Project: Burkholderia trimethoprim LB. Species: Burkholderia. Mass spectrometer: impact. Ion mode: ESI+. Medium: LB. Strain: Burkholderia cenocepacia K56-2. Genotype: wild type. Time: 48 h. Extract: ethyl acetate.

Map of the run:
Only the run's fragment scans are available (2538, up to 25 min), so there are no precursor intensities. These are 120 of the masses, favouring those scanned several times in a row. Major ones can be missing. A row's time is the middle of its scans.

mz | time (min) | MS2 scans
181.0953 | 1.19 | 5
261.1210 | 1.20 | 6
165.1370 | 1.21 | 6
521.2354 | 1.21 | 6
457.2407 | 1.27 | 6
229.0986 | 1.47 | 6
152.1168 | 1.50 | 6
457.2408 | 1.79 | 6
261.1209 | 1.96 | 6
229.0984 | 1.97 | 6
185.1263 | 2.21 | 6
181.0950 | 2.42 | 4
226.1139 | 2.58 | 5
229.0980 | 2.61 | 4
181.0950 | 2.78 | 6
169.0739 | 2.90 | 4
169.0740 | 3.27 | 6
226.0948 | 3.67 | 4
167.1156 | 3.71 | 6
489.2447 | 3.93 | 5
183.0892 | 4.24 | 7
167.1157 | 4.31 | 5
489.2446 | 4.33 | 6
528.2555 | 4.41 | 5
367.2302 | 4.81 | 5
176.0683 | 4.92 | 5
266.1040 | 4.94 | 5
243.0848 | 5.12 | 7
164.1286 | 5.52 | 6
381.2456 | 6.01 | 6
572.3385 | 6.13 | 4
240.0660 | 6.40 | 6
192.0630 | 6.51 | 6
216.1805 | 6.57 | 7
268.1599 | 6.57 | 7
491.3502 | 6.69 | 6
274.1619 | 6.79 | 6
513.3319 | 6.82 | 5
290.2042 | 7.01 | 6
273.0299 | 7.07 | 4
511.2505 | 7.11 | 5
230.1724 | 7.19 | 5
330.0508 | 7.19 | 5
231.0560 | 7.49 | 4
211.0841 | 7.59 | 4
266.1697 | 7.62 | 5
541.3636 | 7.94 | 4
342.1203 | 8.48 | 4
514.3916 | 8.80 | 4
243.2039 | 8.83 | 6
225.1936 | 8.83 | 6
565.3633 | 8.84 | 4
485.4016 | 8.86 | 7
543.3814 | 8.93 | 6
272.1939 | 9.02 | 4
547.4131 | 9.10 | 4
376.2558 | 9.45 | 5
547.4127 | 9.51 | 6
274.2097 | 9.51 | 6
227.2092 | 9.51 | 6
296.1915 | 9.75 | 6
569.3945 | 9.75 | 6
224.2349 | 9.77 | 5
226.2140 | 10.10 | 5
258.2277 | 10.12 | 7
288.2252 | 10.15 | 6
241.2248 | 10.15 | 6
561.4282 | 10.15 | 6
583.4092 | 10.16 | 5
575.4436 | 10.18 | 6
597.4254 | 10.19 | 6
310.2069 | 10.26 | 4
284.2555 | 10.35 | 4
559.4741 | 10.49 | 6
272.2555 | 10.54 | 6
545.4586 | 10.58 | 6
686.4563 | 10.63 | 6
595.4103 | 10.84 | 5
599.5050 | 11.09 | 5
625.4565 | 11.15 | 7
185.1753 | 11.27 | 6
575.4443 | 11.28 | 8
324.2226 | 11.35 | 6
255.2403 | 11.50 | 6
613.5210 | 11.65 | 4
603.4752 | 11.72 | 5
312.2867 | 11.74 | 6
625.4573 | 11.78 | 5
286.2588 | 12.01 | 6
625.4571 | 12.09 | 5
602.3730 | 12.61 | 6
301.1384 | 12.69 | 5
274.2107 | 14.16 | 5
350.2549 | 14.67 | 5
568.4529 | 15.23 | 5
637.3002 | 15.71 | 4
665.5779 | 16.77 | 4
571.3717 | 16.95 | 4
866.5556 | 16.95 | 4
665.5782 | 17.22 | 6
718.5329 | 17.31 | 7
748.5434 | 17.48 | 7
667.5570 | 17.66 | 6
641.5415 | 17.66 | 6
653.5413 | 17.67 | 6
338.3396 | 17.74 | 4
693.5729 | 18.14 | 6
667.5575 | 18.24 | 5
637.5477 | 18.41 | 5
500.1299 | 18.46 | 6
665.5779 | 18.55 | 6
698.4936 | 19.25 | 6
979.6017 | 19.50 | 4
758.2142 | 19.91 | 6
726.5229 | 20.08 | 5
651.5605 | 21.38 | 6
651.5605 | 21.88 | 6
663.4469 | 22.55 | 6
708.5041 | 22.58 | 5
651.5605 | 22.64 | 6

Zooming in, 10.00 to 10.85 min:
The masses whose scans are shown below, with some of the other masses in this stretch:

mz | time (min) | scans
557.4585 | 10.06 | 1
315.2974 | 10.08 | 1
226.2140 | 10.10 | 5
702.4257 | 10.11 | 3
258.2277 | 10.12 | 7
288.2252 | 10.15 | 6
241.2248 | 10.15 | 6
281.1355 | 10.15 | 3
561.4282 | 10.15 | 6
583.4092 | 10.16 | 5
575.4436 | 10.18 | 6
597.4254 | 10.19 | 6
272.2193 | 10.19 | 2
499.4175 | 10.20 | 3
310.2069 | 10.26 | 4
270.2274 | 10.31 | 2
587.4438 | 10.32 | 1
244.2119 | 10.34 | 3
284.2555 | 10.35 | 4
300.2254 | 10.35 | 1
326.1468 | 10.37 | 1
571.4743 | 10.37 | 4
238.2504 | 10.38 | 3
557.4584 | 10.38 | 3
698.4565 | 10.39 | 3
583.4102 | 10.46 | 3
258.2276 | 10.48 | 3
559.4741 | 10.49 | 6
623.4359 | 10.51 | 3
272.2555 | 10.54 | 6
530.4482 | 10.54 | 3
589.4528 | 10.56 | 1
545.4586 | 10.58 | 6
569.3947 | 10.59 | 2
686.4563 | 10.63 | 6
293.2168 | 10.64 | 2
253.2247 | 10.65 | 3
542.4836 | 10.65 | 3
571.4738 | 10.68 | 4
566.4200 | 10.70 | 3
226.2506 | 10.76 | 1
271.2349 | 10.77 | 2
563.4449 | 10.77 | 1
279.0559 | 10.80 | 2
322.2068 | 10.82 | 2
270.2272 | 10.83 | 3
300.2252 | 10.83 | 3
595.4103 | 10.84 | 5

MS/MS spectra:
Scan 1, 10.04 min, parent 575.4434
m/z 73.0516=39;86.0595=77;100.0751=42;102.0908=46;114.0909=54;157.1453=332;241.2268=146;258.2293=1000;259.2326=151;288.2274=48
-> Ion formula probably C28H59N6O6+. Another ion of the same compound would help confirm this.

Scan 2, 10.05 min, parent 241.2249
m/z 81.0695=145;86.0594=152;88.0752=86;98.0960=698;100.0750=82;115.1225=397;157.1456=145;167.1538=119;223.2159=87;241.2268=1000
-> Assigned product ions: 115.1225 C6H15N2+, 98.0960 C6H12N+, 86.0594 C4H8NO+. Ion formula probably C14H29N2O+.

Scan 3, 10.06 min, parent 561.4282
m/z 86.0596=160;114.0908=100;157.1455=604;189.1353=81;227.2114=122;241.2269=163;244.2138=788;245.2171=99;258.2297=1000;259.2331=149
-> By mass alone: 86.0596 C4H8NO+. Formula: undetermined. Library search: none.

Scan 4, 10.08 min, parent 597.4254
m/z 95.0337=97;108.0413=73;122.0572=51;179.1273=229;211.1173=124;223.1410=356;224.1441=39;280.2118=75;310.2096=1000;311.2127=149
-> Ion formula probably C28H58N6NaO6+. Another ion of the same compound would help confirm this.

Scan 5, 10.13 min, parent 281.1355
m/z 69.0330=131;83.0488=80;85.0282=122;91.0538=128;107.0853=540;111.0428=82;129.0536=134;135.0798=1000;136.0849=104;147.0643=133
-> Fragments: 135.0798 C9H11O+, 129.0536 C6H9O3+, 107.0853 C8H11+. Ion formula C15H21O5+; adduct and structure open.
Structure candidates for C15H22O6 [M+H-H2O]+, most likely first: Cc1ccc(C2OC(CO)C(O)C(C(O)CO)O2)cc1C (0.27) | Cc1ccc(C2OCC(O)C(C(O)C(O)CO)O2)cc1C (0.09) | Cc1ccc(C2OCC(O)C(C(O)C(O)CO)O2)c(C)c1 (0.07) | something else (0.57)

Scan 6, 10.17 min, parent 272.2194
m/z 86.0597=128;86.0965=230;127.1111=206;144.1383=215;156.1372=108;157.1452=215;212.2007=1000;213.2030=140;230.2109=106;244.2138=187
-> Fragment formulas: 212.2007 C13H26NO+, 86.0965 C5H12N+. Likely formula C15H29NO3 ([M+H]+, ion C15H30NO3+). Class: Fatty Acyls.

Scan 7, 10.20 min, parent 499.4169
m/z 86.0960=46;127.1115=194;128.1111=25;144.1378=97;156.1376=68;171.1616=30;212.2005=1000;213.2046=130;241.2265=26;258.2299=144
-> By mass alone: 144.1378 C8H18NO+, 127.1115 C8H15O+. Formula candidates: C27H55N4O4+, score 0.42. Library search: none.

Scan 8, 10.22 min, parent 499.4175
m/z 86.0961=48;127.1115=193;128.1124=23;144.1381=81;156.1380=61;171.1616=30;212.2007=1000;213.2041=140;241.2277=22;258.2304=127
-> By mass alone: 156.1380 C9H18NO+, 144.1381 C8H18NO+, 127.1115 C8H15O+. Formula candidates: C27H55N4O4+, score 0.42. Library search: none.

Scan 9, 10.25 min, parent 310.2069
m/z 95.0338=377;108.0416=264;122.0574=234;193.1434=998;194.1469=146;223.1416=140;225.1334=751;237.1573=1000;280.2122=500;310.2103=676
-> Likely formula C14H29N3O3 ([M+Na]+, ion C14H29N3NaO3+). Another ion of the same compound would help confirm this.

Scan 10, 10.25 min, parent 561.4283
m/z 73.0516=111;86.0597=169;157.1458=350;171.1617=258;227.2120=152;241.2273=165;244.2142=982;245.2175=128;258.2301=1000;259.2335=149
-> By mass alone: 86.0597 C4H8NO+. Formula: undetermined. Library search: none.

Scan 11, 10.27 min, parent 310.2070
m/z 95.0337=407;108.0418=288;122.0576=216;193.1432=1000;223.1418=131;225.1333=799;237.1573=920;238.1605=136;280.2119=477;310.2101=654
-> Likely formula C14H29N3O3 ([M+Na]+, ion C14H29N3NaO3+). Another ion of the same compound would help confirm this.

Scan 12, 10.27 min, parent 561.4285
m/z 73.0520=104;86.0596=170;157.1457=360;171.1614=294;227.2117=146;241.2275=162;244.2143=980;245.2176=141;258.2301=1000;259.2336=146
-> By mass alone: 86.0596 C4H8NO+. Formula: undetermined. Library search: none.

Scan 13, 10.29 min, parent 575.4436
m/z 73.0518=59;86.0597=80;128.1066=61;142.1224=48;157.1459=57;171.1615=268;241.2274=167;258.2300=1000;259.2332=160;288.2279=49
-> Likely formula C14H29N3O3 ([2M+H]+, ion C28H59N6O6+). Another ion of the same compound would help confirm this.

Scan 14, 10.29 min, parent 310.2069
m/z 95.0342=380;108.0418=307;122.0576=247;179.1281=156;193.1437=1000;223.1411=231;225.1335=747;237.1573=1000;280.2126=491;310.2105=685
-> Likely formula C14H29N3O3 ([M+Na]+, ion C14H29N3NaO3+). Another ion of the same compound would help confirm this.

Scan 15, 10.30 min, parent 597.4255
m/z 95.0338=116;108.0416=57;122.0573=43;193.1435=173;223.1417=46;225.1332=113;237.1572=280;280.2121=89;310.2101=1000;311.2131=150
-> Appears at about the same time as scan 9, and the two masses fit one molecule, C14H29N3O3, as [M+Na]+ there and [2M+Na]+ here. The ion is then C28H58N6NaO6+.

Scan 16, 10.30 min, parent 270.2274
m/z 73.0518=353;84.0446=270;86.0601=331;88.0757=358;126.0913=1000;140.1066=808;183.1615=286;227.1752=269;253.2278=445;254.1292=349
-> Formula: undetermined. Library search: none.

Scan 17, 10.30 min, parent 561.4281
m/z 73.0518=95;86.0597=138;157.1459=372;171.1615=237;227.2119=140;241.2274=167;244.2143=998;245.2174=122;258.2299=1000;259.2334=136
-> By mass alone: 86.0597 C4H8NO+. Formula: undetermined. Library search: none.

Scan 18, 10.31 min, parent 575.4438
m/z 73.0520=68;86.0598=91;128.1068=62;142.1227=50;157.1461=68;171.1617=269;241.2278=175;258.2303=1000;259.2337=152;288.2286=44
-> Likely formula C14H29N3O3 ([2M+H]+, ion C28H59N6O6+). Another ion of the same compound would help confirm this.

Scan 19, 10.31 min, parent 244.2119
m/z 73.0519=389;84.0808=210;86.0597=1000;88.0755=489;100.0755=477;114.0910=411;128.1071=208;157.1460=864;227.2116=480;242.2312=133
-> Formula: undetermined. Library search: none.

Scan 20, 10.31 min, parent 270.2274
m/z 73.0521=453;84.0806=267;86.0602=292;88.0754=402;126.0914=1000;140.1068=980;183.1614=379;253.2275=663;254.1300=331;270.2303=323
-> Formula: undetermined. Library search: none.

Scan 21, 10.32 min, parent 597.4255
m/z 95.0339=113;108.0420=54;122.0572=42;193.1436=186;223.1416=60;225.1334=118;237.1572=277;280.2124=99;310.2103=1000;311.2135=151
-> Comes out with scan 9, and together they fit one molecule, C14H29N3O3, as [M+Na]+ there and [2M+Na]+ here. That would make the ion C28H58N6NaO6+.

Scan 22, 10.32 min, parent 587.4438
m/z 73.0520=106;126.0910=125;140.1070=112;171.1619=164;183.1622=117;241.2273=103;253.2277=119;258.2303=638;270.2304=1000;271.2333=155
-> By mass alone: 140.1070 C8H14NO+, 126.0910 C7H12NO+. Formula: undetermined. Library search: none.

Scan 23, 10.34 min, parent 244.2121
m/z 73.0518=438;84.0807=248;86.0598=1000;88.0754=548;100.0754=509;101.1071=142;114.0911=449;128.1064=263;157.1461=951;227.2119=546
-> By mass alone: 101.1071 C5H13N2+. Formula: undetermined. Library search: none.

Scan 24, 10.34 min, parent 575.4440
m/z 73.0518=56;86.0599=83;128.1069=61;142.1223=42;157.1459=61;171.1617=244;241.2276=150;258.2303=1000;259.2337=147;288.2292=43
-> Likely formula C14H29N3O3 ([2M+H]+, ion C28H59N6O6+). Another ion of the same compound would help confirm this.

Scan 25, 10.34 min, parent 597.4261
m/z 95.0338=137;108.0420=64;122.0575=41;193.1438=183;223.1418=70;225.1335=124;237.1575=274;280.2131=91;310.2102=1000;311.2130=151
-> Appears at about the same time as scan 9, and the two masses fit one molecule, C14H29N3O3, as [M+Na]+ there and [2M+Na]+ here. That would make the ion C28H58N6NaO6+.

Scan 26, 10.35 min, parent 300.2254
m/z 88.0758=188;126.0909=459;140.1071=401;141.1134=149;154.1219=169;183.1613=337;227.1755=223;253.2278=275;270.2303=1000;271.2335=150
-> Fragment formulas: 140.1071 C8H14NO+, 126.0909 C7H12NO+. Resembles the [M+H]+ spectrum of Fragin (CCCCCCCC(=O)NCC(C(C)C)[N+]([O-])=NO, m/z 274.2125); the precursor differs by +C2H2. So [M+H]+ of C15H29N3O3. Treat the relationship as a lead only.

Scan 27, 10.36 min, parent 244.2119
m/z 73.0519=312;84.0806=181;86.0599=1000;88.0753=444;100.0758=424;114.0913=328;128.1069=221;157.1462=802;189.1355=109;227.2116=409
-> Formula: undetermined. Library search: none.

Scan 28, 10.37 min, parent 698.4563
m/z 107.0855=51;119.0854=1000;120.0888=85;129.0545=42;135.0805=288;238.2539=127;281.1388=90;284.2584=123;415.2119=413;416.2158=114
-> By mass alone: 135.0805 C9H11O+, 119.0854 C9H11+, 107.0855 C8H11+. Formula: undetermined. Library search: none.

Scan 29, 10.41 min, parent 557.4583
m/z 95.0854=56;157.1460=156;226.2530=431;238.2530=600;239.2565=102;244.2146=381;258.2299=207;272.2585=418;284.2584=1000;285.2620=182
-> By mass alone: 95.0854 C7H11+. Formula: undetermined. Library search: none.

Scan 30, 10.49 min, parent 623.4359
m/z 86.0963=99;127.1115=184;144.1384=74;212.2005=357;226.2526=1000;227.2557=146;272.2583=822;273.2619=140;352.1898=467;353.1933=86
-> By mass alone: 144.1384 C8H18NO+, 127.1115 C8H15O+, 86.0963 C5H12N+. Formula candidates: C38H59N2O5+, score 0.39. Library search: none.

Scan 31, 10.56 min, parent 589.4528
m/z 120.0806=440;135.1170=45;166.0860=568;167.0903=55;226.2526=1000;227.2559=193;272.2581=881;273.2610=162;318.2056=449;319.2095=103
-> Fragment formulas: 272.2581 C16H34NO2+, 226.2526 C15H32N+, 166.0860 C9H12NO2+. Likely formula C35H60N2O5 ([M+H]+, ion C35H61N2O5+).

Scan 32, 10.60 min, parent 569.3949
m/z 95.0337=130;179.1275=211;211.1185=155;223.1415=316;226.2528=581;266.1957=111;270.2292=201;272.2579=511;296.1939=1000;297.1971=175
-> Ion formula probably C26H54N6NaO6+.

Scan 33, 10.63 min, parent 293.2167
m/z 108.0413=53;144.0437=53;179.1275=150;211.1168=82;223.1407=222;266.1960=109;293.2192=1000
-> Ion formula probably C15H30N2NaO2+. Another ion of the same compound would help confirm this.

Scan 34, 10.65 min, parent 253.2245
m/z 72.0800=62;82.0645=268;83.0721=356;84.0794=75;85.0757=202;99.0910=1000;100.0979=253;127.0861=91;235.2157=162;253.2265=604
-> Ion formula probably C15H29N2O+.

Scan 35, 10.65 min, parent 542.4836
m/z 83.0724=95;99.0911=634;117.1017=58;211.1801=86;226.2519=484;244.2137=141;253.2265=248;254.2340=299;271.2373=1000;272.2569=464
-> By mass alone: 117.1017 C5H13N2O+, 99.0911 C5H11N2+. Formula candidates: C31H64N3O4+, score 0.10. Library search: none.

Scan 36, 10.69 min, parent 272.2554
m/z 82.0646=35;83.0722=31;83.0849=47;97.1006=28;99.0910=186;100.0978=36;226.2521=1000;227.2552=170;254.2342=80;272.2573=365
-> Mass differences fit CH2O2 to 226.2521. Tentatively 2-aminohexadecanoic acid, CCCCCCCCCCCCCCC(N)C(=O)O or a related isomer (C16H33NO2, [M+H]+). Class: Carboxylic acids and derivatives.

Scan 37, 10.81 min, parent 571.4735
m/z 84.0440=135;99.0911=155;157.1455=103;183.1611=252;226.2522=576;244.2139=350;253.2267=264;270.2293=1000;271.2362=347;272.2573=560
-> By mass alone: 99.0911 C5H11N2+, 84.0440 C4H6NO+. Formula: undetermined. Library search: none.

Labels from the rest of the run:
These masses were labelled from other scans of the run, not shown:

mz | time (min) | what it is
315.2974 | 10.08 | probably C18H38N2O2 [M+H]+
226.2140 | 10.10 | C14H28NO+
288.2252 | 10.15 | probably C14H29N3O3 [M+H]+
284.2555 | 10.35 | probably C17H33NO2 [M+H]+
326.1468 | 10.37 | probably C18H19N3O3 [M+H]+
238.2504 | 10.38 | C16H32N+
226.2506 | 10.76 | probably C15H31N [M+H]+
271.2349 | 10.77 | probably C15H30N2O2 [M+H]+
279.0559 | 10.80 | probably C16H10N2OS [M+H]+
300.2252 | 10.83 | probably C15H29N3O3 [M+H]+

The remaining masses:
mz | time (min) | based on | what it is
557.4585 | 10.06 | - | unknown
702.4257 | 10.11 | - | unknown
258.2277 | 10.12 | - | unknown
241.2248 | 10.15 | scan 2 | tentatively C14H29N2O+
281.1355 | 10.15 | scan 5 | C15H21O5+
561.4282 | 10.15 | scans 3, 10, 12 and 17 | unknown
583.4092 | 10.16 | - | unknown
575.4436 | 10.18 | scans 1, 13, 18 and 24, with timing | probably [2M+H]+ of the molecule that gives 288.2252 (C14H29N3O3)
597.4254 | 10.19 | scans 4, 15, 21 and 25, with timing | probably [2M+Na]+ of the molecule that gives 310.2069 (C14H29N3O3)
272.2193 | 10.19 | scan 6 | probably C15H29NO3 [M+H]+
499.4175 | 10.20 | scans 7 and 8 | unknown
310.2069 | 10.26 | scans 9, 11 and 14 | probably C14H29N3O3 [M+Na]+
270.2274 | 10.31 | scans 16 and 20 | unknown
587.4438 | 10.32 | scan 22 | unknown
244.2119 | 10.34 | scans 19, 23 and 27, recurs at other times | unknown (perhaps background, or a peak's tail)
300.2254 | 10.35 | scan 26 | probably C15H29N3O3 [M+H]+
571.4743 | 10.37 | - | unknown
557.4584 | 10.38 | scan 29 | unknown
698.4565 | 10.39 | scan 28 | unknown
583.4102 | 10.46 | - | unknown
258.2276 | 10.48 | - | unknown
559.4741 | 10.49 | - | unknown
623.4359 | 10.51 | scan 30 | unknown
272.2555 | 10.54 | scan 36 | tentatively 2-aminohexadecanoic acid or an isomer, C16H33NO2 [M+H]+
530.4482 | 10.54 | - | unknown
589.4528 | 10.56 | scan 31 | probably C35H60N2O5 [M+H]+
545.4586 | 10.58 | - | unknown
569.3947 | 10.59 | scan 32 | tentatively C26H54N6NaO6+
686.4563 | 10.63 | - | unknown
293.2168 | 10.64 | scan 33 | tentatively C15H30N2NaO2+
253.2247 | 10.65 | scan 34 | tentatively C15H29N2O+
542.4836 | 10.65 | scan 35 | unknown
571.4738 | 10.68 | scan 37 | unknown
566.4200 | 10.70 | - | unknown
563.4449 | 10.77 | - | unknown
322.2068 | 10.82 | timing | probably [M+Na]+ of the molecule that gives 300.2252 (C15H29N3O3)
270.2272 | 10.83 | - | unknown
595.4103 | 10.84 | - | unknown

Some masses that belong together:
- At 10.15 min, 2 masses probably come from one molecule, C14H29N3O3: 288.2252 [M+H]+ and 575.4436 [2M+H]+.
- At 10.26 min, 2 masses probably come from one molecule, C14H29N3O3: 310.2069 [M+Na]+ and 597.4254 [2M+Na]+.
- At 10.83 min, 2 masses probably come from one molecule, C15H29N3O3: 300.2252 [M+H]+ and 322.2068 [M+Na]+.